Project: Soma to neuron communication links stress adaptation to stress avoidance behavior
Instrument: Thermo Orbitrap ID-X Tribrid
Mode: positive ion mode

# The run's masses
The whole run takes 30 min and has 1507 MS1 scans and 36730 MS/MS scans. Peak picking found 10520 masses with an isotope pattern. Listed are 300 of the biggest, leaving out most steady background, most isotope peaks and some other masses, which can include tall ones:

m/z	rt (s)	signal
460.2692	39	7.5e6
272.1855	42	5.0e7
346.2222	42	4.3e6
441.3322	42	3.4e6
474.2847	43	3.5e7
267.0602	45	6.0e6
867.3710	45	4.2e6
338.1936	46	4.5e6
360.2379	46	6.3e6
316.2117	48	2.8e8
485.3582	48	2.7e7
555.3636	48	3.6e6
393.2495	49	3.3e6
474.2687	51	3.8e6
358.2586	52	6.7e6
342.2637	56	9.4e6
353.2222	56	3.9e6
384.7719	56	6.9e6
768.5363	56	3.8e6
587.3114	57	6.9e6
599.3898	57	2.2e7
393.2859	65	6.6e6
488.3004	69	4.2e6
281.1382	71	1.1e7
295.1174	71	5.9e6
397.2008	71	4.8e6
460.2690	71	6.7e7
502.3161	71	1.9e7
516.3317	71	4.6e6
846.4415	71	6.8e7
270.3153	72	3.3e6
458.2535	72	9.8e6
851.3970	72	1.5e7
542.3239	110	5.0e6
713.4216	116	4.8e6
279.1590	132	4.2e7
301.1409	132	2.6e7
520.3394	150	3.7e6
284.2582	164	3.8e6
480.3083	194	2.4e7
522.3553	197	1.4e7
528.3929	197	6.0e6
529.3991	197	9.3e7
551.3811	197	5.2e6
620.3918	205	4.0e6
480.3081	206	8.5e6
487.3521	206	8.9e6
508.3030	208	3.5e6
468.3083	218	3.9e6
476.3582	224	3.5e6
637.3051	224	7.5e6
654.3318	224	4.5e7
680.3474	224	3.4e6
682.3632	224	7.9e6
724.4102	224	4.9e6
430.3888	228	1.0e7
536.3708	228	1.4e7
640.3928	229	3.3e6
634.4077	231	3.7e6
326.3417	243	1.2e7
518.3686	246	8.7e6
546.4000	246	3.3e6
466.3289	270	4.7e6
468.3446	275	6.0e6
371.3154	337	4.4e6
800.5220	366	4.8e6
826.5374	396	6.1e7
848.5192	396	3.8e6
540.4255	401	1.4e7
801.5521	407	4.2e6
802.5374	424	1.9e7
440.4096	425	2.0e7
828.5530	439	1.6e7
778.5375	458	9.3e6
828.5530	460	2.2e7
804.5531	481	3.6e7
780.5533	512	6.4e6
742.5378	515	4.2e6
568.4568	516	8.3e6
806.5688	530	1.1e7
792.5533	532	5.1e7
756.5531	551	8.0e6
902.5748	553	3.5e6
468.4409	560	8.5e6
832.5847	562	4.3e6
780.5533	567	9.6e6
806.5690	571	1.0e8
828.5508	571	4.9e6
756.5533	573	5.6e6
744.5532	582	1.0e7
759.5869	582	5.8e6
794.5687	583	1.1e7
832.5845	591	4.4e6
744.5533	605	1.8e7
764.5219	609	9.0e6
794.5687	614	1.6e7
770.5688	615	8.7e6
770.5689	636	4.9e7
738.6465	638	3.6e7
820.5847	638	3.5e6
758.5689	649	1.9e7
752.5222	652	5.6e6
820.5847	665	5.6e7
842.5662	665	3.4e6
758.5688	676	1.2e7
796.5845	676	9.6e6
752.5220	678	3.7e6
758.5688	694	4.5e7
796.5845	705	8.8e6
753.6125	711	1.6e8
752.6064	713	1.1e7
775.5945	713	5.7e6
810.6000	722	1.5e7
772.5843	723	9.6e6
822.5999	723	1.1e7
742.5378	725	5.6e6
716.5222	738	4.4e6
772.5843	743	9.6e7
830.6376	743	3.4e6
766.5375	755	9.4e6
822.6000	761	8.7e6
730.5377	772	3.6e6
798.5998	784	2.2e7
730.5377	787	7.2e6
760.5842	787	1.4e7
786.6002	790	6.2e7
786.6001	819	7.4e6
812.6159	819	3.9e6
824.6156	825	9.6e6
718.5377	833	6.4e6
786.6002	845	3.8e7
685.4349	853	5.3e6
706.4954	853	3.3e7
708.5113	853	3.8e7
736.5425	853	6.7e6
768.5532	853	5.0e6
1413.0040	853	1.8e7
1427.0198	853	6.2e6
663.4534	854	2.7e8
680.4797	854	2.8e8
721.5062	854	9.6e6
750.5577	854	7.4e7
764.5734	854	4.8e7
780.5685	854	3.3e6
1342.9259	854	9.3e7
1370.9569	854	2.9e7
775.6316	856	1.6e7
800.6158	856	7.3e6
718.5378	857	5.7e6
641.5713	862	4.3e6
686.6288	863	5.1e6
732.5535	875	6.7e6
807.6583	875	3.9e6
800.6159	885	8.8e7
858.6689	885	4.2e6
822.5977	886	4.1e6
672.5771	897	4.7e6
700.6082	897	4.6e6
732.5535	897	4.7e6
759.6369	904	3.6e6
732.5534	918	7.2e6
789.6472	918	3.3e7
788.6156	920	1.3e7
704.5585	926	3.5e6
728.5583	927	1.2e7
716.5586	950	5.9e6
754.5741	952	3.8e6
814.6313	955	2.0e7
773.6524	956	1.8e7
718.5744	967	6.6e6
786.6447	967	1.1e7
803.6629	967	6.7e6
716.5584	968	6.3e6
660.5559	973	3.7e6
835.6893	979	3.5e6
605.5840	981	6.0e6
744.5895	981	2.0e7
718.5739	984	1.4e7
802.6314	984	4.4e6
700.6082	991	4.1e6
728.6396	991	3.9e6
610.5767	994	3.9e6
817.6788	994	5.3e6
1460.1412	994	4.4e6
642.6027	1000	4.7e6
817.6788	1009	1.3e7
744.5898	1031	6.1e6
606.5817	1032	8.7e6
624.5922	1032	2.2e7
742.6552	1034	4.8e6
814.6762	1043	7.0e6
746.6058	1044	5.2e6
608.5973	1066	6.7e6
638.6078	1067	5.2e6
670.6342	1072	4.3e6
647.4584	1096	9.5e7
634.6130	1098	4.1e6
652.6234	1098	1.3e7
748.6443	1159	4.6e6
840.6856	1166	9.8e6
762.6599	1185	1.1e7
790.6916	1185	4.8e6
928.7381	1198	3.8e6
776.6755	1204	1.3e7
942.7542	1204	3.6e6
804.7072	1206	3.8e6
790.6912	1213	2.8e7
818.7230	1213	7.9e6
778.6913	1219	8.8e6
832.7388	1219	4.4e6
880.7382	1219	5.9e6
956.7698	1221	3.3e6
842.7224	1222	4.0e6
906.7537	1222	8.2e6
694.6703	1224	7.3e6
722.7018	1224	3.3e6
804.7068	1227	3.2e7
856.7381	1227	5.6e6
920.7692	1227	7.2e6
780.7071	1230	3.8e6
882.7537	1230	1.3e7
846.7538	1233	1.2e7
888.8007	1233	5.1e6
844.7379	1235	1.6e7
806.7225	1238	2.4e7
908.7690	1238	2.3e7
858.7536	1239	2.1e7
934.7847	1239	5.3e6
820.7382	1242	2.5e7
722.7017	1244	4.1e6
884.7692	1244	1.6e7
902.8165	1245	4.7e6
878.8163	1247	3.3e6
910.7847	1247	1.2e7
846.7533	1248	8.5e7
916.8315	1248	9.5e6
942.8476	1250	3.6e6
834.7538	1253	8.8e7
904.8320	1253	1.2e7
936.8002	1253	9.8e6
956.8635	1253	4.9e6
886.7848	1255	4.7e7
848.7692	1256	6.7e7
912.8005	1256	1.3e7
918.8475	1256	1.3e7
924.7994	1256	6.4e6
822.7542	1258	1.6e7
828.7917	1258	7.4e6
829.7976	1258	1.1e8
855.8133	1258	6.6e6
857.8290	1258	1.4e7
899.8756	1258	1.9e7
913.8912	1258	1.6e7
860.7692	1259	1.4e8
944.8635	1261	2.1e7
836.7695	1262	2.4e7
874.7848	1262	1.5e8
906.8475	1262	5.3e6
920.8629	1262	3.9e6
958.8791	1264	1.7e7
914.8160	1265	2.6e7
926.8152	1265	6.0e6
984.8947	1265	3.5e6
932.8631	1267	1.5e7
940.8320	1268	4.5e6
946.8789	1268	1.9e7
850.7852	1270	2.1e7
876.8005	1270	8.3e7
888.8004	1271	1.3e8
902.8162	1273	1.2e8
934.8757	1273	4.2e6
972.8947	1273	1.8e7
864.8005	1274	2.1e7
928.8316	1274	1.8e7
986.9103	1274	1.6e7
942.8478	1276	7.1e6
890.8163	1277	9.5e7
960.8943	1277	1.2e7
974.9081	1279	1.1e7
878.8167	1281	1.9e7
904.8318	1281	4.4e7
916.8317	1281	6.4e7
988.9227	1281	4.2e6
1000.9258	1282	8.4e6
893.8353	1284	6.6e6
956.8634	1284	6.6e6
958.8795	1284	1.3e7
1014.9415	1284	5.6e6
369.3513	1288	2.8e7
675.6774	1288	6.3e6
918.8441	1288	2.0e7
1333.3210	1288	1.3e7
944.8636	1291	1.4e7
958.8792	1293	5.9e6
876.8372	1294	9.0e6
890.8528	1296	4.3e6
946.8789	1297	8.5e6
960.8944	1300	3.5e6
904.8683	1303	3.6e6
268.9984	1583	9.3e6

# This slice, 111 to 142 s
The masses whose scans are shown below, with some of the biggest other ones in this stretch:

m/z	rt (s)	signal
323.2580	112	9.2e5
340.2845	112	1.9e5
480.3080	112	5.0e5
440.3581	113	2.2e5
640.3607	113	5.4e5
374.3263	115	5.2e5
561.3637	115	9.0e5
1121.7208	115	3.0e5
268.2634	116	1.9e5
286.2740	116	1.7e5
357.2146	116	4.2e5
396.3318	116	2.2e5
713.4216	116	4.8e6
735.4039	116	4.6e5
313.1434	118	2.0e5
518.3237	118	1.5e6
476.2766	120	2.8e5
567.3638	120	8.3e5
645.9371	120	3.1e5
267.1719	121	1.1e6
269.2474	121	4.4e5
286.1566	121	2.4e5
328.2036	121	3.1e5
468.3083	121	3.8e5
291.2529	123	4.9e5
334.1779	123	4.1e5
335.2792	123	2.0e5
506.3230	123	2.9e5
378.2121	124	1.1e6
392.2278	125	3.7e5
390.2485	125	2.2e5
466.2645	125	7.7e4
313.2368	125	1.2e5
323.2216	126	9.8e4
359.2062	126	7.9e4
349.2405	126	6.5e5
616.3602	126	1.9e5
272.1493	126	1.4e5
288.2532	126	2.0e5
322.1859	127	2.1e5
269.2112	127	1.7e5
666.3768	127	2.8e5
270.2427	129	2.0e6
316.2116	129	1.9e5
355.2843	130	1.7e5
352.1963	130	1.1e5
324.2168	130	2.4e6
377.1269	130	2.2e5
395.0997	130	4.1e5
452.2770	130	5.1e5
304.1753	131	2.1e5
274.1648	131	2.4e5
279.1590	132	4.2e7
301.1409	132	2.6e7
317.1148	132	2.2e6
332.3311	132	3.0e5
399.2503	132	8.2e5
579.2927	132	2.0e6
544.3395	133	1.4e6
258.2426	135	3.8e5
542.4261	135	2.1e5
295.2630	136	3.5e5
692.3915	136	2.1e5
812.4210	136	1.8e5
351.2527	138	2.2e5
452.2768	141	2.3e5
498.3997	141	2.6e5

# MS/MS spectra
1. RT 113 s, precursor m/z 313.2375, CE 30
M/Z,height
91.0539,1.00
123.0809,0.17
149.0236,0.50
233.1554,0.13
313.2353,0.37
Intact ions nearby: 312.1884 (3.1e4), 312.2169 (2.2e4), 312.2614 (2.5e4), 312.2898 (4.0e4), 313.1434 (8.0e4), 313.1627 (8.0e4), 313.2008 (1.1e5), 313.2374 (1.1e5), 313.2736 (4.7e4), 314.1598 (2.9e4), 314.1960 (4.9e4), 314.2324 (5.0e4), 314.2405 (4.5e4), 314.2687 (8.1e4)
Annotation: Tentative composition C18H33O4+. The spectrum may be mixed.
Assigned peaks: 313.2353 precursor; 123.0809 C8H11O+; 91.0539 C7H7+

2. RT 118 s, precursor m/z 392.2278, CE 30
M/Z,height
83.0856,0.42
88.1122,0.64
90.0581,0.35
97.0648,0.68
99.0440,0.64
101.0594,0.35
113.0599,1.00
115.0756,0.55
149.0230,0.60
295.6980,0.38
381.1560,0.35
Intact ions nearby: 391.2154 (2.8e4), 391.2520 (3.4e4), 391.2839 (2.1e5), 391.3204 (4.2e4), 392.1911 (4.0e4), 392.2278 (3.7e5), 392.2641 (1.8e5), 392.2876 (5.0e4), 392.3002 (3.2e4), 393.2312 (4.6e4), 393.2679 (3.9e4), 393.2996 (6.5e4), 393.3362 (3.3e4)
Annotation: Tentative composition C18H34NO8+. A better scan would help confirm this.
Assigned peaks: 149.0230 C8H5O3+; 115.0756 C6H11O2+; 113.0599 C6H9O2+; 101.0594 C5H9O2+; 99.0440 C5H7O2+; 97.0648 C6H9O+; 88.1122 C5H14N+; 83.0856 C6H11+

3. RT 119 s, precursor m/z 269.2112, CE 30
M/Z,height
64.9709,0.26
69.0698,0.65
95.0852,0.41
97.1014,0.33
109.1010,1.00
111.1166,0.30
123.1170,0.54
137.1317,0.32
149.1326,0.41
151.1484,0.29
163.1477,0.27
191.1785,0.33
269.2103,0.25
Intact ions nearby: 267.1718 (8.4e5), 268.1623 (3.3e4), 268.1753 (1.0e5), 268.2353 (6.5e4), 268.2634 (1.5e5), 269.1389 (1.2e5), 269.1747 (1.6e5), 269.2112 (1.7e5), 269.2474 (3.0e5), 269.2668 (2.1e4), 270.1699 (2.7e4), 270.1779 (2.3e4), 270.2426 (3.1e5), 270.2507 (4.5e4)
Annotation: The ion is C16H29O3+.
Assigned peaks: 269.2103 precursor; 191.1785 C14H23+; 163.1477 C12H19+; 151.1484 C11H19+; 149.1326 C11H17+; 137.1317 C10H17+; 123.1170 C9H15+; 111.1166 C8H15+; 109.1010 C8H13+; 97.1014 C7H13+; 95.0852 C7H11+; 69.0698 C5H9+

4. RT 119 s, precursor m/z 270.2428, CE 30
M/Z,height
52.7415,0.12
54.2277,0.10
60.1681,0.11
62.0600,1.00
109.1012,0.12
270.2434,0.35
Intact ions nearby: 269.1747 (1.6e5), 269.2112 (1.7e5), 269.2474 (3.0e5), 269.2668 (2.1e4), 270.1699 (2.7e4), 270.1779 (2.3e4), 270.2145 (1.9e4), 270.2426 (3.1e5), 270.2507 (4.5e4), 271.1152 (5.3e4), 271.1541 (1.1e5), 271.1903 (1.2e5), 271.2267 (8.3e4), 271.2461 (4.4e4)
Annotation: The ion is C16H32NO2+.
Assigned peaks: 270.2434 precursor; 109.1012 C8H13+; 62.0600 C2H8NO+

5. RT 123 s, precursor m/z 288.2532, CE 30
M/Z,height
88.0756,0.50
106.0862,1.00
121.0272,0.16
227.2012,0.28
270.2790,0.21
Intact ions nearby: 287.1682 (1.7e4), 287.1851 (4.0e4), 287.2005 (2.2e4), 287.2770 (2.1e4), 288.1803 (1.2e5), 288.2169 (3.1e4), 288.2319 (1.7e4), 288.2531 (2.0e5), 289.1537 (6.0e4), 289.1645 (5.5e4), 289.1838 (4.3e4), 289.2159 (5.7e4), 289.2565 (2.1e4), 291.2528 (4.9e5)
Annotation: [M+H]+ of C16H33NO3: Lauryl diethanolamide, CCCCCCCCCCCC(=O)N(CCO)CCO, or an isomer much like it. Class: Fatty Acyls.
Assigned peaks: 106.0862 C4H12NO2+; 88.0756 C4H10NO+
Ranked candidates for C16H33NO3 [M+H]+: Lauryl diethanolamide, CCCCCCCCCCCC(=O)N(CCO)CCO (0.16); something else (0.84)

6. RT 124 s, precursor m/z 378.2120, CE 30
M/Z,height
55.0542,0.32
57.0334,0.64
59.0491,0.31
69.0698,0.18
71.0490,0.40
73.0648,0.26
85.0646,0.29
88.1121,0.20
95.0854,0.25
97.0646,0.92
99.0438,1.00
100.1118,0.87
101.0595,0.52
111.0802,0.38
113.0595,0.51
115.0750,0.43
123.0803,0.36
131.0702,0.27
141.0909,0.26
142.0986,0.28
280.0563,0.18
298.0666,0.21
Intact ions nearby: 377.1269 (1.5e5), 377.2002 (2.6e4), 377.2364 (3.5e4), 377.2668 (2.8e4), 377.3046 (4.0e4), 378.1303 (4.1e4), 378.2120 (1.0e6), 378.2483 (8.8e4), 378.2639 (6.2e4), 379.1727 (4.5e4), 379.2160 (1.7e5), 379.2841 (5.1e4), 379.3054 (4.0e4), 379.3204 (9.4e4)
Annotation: The ion is C17H32NO8+.
Assigned peaks: 141.0909 C8H13O2+; 131.0702 C6H11O3+; 123.0803 C8H11O+; 115.0750 C6H11O2+; 113.0595 C6H9O2+; 111.0802 C7H11O+; 101.0595 C5H9O2+; 99.0438 C5H7O2+; 97.0646 C6H9O+; 95.0854 C7H11+; 85.0646 C5H9O+; 73.0648 C4H9O+; 71.0490 C4H7O+; 69.0698 C5H9+; 59.0491 C3H7O+; 57.0334 C3H5O+; 55.0542 C4H7+

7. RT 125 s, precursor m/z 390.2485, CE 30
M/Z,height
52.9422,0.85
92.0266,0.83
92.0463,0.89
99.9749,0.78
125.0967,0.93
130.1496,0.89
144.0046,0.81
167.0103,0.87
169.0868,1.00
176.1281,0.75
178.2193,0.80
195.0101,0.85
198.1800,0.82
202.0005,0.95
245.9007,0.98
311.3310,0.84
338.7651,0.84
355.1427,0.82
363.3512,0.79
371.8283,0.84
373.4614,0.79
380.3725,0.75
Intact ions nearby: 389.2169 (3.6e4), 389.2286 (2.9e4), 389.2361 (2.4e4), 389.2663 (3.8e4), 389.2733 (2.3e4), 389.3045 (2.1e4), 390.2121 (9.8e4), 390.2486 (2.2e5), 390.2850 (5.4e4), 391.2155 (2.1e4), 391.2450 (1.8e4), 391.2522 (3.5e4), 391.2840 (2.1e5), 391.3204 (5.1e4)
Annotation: Tentative composition C19H36NO7+. A better scan would help confirm this. Much of the strong signal is not assigned to this ion.

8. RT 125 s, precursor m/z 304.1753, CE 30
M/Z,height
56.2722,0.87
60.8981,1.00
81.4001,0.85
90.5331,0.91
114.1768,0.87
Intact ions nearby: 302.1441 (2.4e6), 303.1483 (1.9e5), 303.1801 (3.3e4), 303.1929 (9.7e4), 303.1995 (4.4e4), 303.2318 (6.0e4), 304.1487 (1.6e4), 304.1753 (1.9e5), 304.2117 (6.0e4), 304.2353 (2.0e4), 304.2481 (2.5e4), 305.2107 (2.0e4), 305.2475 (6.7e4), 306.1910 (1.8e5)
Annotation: Tentative composition C14H26NO6+. A better scan would help confirm this. Much of the strong signal is not assigned to this ion.

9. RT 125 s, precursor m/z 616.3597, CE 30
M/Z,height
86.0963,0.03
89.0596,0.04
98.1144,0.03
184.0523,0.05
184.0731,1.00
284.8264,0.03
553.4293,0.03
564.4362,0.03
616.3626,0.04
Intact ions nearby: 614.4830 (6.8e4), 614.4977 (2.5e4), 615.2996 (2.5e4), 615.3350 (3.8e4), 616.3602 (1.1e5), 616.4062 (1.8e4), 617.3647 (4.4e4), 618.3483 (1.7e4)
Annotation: Formula candidates: C31H55NO9P+ 0.33.

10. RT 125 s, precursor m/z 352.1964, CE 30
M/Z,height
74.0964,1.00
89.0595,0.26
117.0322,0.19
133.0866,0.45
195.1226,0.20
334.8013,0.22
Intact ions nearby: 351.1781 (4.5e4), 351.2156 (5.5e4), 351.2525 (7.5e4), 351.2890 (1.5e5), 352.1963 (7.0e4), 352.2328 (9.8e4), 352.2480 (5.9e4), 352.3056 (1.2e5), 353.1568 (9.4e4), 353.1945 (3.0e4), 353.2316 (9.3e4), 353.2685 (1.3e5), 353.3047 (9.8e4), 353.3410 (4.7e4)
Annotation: Likely formula C15H29NO8 ([M+H]+, ion C15H30NO8+). Class: Carboxylic acids and derivatives. The spectrum may be mixed.
Assigned peaks: 195.1226 C8H19O5+; 133.0866 C6H13O3+; 89.0595 C4H9O2+; 74.0964 C4H12N+
Ranked candidates for C15H29NO8 [M+H]+: CC(C)(C)OC(=O)NCC(=O)OCCOCCOCCOCCO (in silico) (0.15); something else (0.85)

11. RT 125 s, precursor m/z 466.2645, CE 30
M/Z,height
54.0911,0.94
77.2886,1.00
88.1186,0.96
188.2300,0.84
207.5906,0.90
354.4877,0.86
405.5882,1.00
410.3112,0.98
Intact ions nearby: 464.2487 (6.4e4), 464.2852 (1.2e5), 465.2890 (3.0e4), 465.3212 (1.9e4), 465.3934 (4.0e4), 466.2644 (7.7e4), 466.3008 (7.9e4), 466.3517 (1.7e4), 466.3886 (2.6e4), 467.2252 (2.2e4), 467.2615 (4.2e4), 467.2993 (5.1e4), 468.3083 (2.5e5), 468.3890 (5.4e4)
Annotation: Tentative composition C21H40NO10+. Another ion of the same compound would help confirm this. Much of the strong signal is not assigned to this ion. The spectrum may be mixed.

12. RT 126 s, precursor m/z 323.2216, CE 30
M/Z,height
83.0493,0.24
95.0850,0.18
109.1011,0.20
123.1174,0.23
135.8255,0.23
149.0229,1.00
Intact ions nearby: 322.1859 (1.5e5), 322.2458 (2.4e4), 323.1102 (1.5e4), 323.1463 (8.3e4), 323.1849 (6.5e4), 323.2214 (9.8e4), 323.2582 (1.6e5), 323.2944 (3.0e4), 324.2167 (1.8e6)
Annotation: Tentative composition C19H31O4+. A better scan would help confirm this. The spectrum may be mixed.
Assigned peaks: 149.0229 C8H5O3+; 123.1174 C9H15+; 109.1011 C8H13+; 95.0850 C7H11+; 83.0493 C5H7O+

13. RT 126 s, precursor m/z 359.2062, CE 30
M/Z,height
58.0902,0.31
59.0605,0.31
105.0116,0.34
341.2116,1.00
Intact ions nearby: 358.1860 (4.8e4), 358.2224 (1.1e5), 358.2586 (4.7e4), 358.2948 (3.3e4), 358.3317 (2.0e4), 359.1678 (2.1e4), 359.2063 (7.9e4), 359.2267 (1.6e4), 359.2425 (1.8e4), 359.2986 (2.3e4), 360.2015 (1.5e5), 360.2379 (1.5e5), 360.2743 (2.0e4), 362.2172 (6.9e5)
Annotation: Tentative composition C18H31O7+. Another ion of the same compound would help confirm this. Much of the strong signal is not assigned to this ion. The spectrum may be mixed.

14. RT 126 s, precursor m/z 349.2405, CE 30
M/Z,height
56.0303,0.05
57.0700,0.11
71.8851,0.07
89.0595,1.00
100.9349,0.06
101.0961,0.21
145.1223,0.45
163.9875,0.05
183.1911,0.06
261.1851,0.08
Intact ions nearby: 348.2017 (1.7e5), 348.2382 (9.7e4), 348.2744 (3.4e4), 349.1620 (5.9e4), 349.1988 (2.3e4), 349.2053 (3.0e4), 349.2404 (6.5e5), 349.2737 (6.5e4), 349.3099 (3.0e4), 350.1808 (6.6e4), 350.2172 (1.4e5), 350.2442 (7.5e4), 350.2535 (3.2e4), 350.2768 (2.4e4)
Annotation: Tentative composition C17H34NO6+. What was isolated is the M+1 isotope of that ion.

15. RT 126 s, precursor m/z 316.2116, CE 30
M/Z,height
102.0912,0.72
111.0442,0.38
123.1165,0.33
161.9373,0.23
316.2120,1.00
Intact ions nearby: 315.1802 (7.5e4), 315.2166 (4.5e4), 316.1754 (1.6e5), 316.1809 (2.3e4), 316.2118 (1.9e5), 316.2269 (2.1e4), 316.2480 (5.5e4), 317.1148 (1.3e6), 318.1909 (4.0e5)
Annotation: Tentative composition C16H30NO5+. The spectrum may be mixed.
Assigned peaks: 316.2120 precursor; 123.1165 C9H15+; 111.0442 C6H7O2+; 102.0912 C5H12NO+

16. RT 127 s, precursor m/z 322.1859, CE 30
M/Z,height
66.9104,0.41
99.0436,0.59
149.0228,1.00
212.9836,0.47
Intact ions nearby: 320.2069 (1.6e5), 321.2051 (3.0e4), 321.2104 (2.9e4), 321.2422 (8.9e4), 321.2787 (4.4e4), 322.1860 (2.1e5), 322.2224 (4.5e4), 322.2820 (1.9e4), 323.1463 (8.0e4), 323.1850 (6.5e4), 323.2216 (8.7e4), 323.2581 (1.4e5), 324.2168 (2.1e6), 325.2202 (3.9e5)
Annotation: Tentative composition C14H28NO7+. A better scan would help confirm this.
Assigned peaks: 149.0228 C8H5O3+; 99.0436 C5H7O2+

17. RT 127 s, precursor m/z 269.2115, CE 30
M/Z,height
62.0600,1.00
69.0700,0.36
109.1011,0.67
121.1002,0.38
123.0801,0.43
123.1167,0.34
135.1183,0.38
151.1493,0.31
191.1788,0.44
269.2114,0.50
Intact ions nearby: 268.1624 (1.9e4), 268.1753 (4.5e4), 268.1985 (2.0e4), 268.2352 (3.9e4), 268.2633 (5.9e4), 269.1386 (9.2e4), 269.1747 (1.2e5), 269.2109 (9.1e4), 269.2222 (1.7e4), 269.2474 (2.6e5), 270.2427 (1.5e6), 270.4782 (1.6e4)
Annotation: Tentative composition C16H29O3+. The spectrum may be mixed.
Assigned peaks: 269.2114 precursor; 191.1788 C14H23+; 123.1167 C9H15+; 123.0801 C8H11O+; 121.1002 C9H13+; 109.1011 C8H13+; 69.0700 C5H9+

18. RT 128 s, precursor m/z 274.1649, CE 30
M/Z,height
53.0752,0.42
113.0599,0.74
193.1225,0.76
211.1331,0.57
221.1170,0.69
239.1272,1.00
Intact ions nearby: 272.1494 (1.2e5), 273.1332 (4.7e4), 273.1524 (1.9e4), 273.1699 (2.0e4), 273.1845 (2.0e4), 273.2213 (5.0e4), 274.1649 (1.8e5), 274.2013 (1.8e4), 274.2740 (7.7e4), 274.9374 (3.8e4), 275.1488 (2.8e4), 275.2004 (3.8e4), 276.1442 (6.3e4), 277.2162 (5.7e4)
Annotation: Likely formula C13H20O5 ([M+NH4]+, ion C13H24NO5+).
Assigned peaks: 239.1272 C13H19O4+; 221.1170 C13H17O3+; 211.1331 C12H19O3+; 193.1225 C12H17O2+; 113.0599 C6H9O2+

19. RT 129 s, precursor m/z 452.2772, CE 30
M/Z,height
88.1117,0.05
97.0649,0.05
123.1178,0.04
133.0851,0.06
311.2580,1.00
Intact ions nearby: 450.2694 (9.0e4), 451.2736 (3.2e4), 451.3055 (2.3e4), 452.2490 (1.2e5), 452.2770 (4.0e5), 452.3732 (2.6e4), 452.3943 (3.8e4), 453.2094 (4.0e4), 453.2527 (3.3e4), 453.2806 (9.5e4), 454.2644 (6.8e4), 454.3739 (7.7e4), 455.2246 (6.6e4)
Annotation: Level 3: LPE 16:1 | C21H42NO7P | [M+H]+.
Assigned peaks: 311.2580 C19H35O3+; 133.0851 C6H13O3+; 97.0649 C6H9O+; 88.1117 C5H14N+

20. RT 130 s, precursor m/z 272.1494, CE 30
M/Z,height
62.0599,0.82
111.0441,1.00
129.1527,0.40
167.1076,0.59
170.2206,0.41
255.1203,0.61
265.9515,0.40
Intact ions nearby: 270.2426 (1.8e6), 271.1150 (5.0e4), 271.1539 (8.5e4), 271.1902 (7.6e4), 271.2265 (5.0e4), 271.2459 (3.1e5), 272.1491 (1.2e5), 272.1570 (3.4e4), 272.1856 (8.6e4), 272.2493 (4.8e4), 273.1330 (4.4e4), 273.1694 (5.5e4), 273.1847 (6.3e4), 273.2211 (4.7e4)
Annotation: The ion is C13H22NO5+. A better scan would help confirm this. The spectrum may be mixed.

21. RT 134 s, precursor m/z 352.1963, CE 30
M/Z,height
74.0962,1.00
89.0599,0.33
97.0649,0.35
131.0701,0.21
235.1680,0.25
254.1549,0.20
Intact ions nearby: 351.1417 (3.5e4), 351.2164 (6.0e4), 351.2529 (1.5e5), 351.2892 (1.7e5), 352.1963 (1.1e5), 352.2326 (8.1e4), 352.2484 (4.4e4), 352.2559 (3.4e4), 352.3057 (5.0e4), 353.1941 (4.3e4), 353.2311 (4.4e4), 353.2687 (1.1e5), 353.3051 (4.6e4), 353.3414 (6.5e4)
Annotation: The ion is C15H30NO8+. Another ion of the same compound would help confirm this.
Assigned peaks: 131.0701 C6H11O3+; 97.0649 C6H9O+; 89.0599 C4H9O2+; 74.0962 C4H12N+

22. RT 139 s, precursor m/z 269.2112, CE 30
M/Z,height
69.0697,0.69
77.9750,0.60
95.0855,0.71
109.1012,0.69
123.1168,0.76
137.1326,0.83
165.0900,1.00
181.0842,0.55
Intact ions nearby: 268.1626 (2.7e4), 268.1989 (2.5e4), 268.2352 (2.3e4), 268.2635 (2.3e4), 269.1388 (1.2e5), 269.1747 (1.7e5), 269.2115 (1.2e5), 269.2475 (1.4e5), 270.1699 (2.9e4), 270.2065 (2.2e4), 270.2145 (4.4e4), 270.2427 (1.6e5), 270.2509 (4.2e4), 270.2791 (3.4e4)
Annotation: The ion is C16H29O3+. A better scan would help confirm this. The spectrum may be mixed.
Assigned peaks: 137.1326 C10H17+; 123.1168 C9H15+; 109.1012 C8H13+; 95.0855 C7H11+; 69.0697 C5H9+

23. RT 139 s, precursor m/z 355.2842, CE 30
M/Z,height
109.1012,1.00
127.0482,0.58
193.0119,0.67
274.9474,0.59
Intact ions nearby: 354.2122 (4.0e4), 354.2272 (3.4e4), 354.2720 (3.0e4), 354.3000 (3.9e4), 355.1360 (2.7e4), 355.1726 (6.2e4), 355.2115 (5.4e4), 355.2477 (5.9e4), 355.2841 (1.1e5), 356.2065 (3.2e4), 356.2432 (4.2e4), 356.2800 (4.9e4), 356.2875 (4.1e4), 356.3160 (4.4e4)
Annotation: Tentative composition C21H39O4+. A better scan would help confirm this. Much of the strong signal is not assigned to this ion. The spectrum may be mixed.

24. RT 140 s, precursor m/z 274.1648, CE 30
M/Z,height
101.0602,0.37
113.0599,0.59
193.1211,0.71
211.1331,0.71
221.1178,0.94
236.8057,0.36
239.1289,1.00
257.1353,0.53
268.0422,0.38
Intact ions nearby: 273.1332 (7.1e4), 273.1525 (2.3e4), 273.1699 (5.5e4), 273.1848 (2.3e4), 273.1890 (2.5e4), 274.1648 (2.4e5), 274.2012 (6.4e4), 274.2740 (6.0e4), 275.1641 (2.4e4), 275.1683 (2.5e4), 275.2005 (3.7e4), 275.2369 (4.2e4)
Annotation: Likely formula C13H20O5 ([M+NH4]+, ion C13H24NO5+).
Assigned peaks: 221.1178 C13H17O3+; 211.1331 C12H19O3+; 193.1211 C12H17O2+; 113.0599 C6H9O2+; 101.0602 C5H9O2+

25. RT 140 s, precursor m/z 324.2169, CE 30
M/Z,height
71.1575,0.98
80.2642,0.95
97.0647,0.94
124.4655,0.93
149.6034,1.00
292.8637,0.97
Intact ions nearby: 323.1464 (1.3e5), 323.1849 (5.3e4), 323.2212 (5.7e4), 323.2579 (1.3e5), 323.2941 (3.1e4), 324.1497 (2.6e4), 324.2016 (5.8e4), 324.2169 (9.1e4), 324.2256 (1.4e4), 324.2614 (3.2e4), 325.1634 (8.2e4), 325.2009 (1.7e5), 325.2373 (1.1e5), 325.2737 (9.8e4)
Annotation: The ion is C18H30NO4+. A better scan would help confirm this. Much of the strong signal is not assigned to this ion. The spectrum may be mixed.

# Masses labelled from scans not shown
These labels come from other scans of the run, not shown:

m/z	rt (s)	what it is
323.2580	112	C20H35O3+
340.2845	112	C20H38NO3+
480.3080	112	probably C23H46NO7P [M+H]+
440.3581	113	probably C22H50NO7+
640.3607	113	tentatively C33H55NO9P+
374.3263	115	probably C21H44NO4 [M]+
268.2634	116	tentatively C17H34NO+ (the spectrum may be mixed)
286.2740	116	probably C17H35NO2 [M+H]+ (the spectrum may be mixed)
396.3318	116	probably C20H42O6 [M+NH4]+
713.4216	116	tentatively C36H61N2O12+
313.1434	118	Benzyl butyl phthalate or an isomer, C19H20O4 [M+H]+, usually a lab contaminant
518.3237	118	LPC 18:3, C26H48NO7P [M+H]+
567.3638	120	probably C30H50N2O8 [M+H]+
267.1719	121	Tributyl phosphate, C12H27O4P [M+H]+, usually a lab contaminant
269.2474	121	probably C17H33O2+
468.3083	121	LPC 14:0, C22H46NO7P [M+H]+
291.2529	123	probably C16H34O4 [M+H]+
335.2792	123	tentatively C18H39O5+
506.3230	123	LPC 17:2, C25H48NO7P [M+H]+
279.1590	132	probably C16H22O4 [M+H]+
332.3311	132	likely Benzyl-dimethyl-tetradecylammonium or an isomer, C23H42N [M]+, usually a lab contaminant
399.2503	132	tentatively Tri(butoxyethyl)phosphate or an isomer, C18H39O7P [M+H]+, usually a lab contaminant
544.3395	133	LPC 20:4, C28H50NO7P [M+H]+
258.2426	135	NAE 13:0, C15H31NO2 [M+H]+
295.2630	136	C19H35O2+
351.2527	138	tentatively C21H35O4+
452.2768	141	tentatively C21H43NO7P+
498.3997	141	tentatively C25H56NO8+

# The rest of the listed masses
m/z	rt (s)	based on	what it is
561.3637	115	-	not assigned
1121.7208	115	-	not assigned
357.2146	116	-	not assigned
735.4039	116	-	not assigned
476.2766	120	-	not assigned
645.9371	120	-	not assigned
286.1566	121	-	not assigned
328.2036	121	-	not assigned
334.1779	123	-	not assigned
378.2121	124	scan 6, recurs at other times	C17H32NO8+ (perhaps background, or a peak's tail)
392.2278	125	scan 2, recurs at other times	tentatively C18H34NO8+ (perhaps background, or a peak's tail)
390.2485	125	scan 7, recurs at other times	tentatively C19H36NO7+ (the spectrum may be mixed) (perhaps background, or a peak's tail)
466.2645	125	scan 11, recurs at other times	tentatively C21H40NO10+ (the spectrum may be mixed) (perhaps background, or a peak's tail)
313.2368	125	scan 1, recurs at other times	tentatively C18H33O4+ (the spectrum may be mixed) (perhaps background, or a peak's tail)
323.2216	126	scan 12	tentatively C19H31O4+ (the spectrum may be mixed)
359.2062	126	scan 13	tentatively C18H31O7+ (the spectrum may be mixed)
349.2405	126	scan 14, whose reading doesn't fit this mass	not assigned
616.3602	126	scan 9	not assigned
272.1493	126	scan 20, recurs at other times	probably C13H22NO5+ (the spectrum may be mixed) (perhaps background, or a peak's tail)
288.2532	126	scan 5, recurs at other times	Lauryl diethanolamide or an isomer, C16H33NO3 [M+H]+, usually a lab contaminant (perhaps background, or a peak's tail)
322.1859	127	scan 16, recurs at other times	tentatively C14H28NO7+ (perhaps background, or a peak's tail)
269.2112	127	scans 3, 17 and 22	C16H29O3+
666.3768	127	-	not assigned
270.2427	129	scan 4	C16H32NO2+
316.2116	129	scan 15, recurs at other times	tentatively C16H30NO5+ (the spectrum may be mixed) (perhaps background, or a peak's tail)
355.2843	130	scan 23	tentatively C21H39O4+ (the spectrum may be mixed)
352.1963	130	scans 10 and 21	probably C15H29NO8 [M+H]+ (the spectrum may be mixed)
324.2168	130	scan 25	probably C18H30NO4+ (the spectrum may be mixed)
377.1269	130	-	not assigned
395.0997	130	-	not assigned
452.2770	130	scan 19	LPE 16:1, C21H42NO7P [M+H]+
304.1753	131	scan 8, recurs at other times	tentatively C14H26NO6+ (the spectrum may be mixed) (perhaps background, or a peak's tail)
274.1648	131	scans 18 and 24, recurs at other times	probably C13H20O5 [M+NH4]+ (perhaps background, or a peak's tail)
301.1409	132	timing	probably [M+Na]+ of the molecule that gives 279.1590 (C16H22O4)
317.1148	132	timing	probably [M+K]+ of the molecule that gives 279.1590 (C16H22O4)
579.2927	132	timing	probably [2M+Na]+ of the molecule that gives 279.1590 (C16H22O4)
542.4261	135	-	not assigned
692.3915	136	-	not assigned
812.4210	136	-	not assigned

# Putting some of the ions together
- At 132 s, 4 masses probably come from one molecule, C16H22O4: 279.1590 [M+H]+, 301.1409 [M+Na]+, 317.1148 [M+K]+ and 579.2927 [2M+Na]+.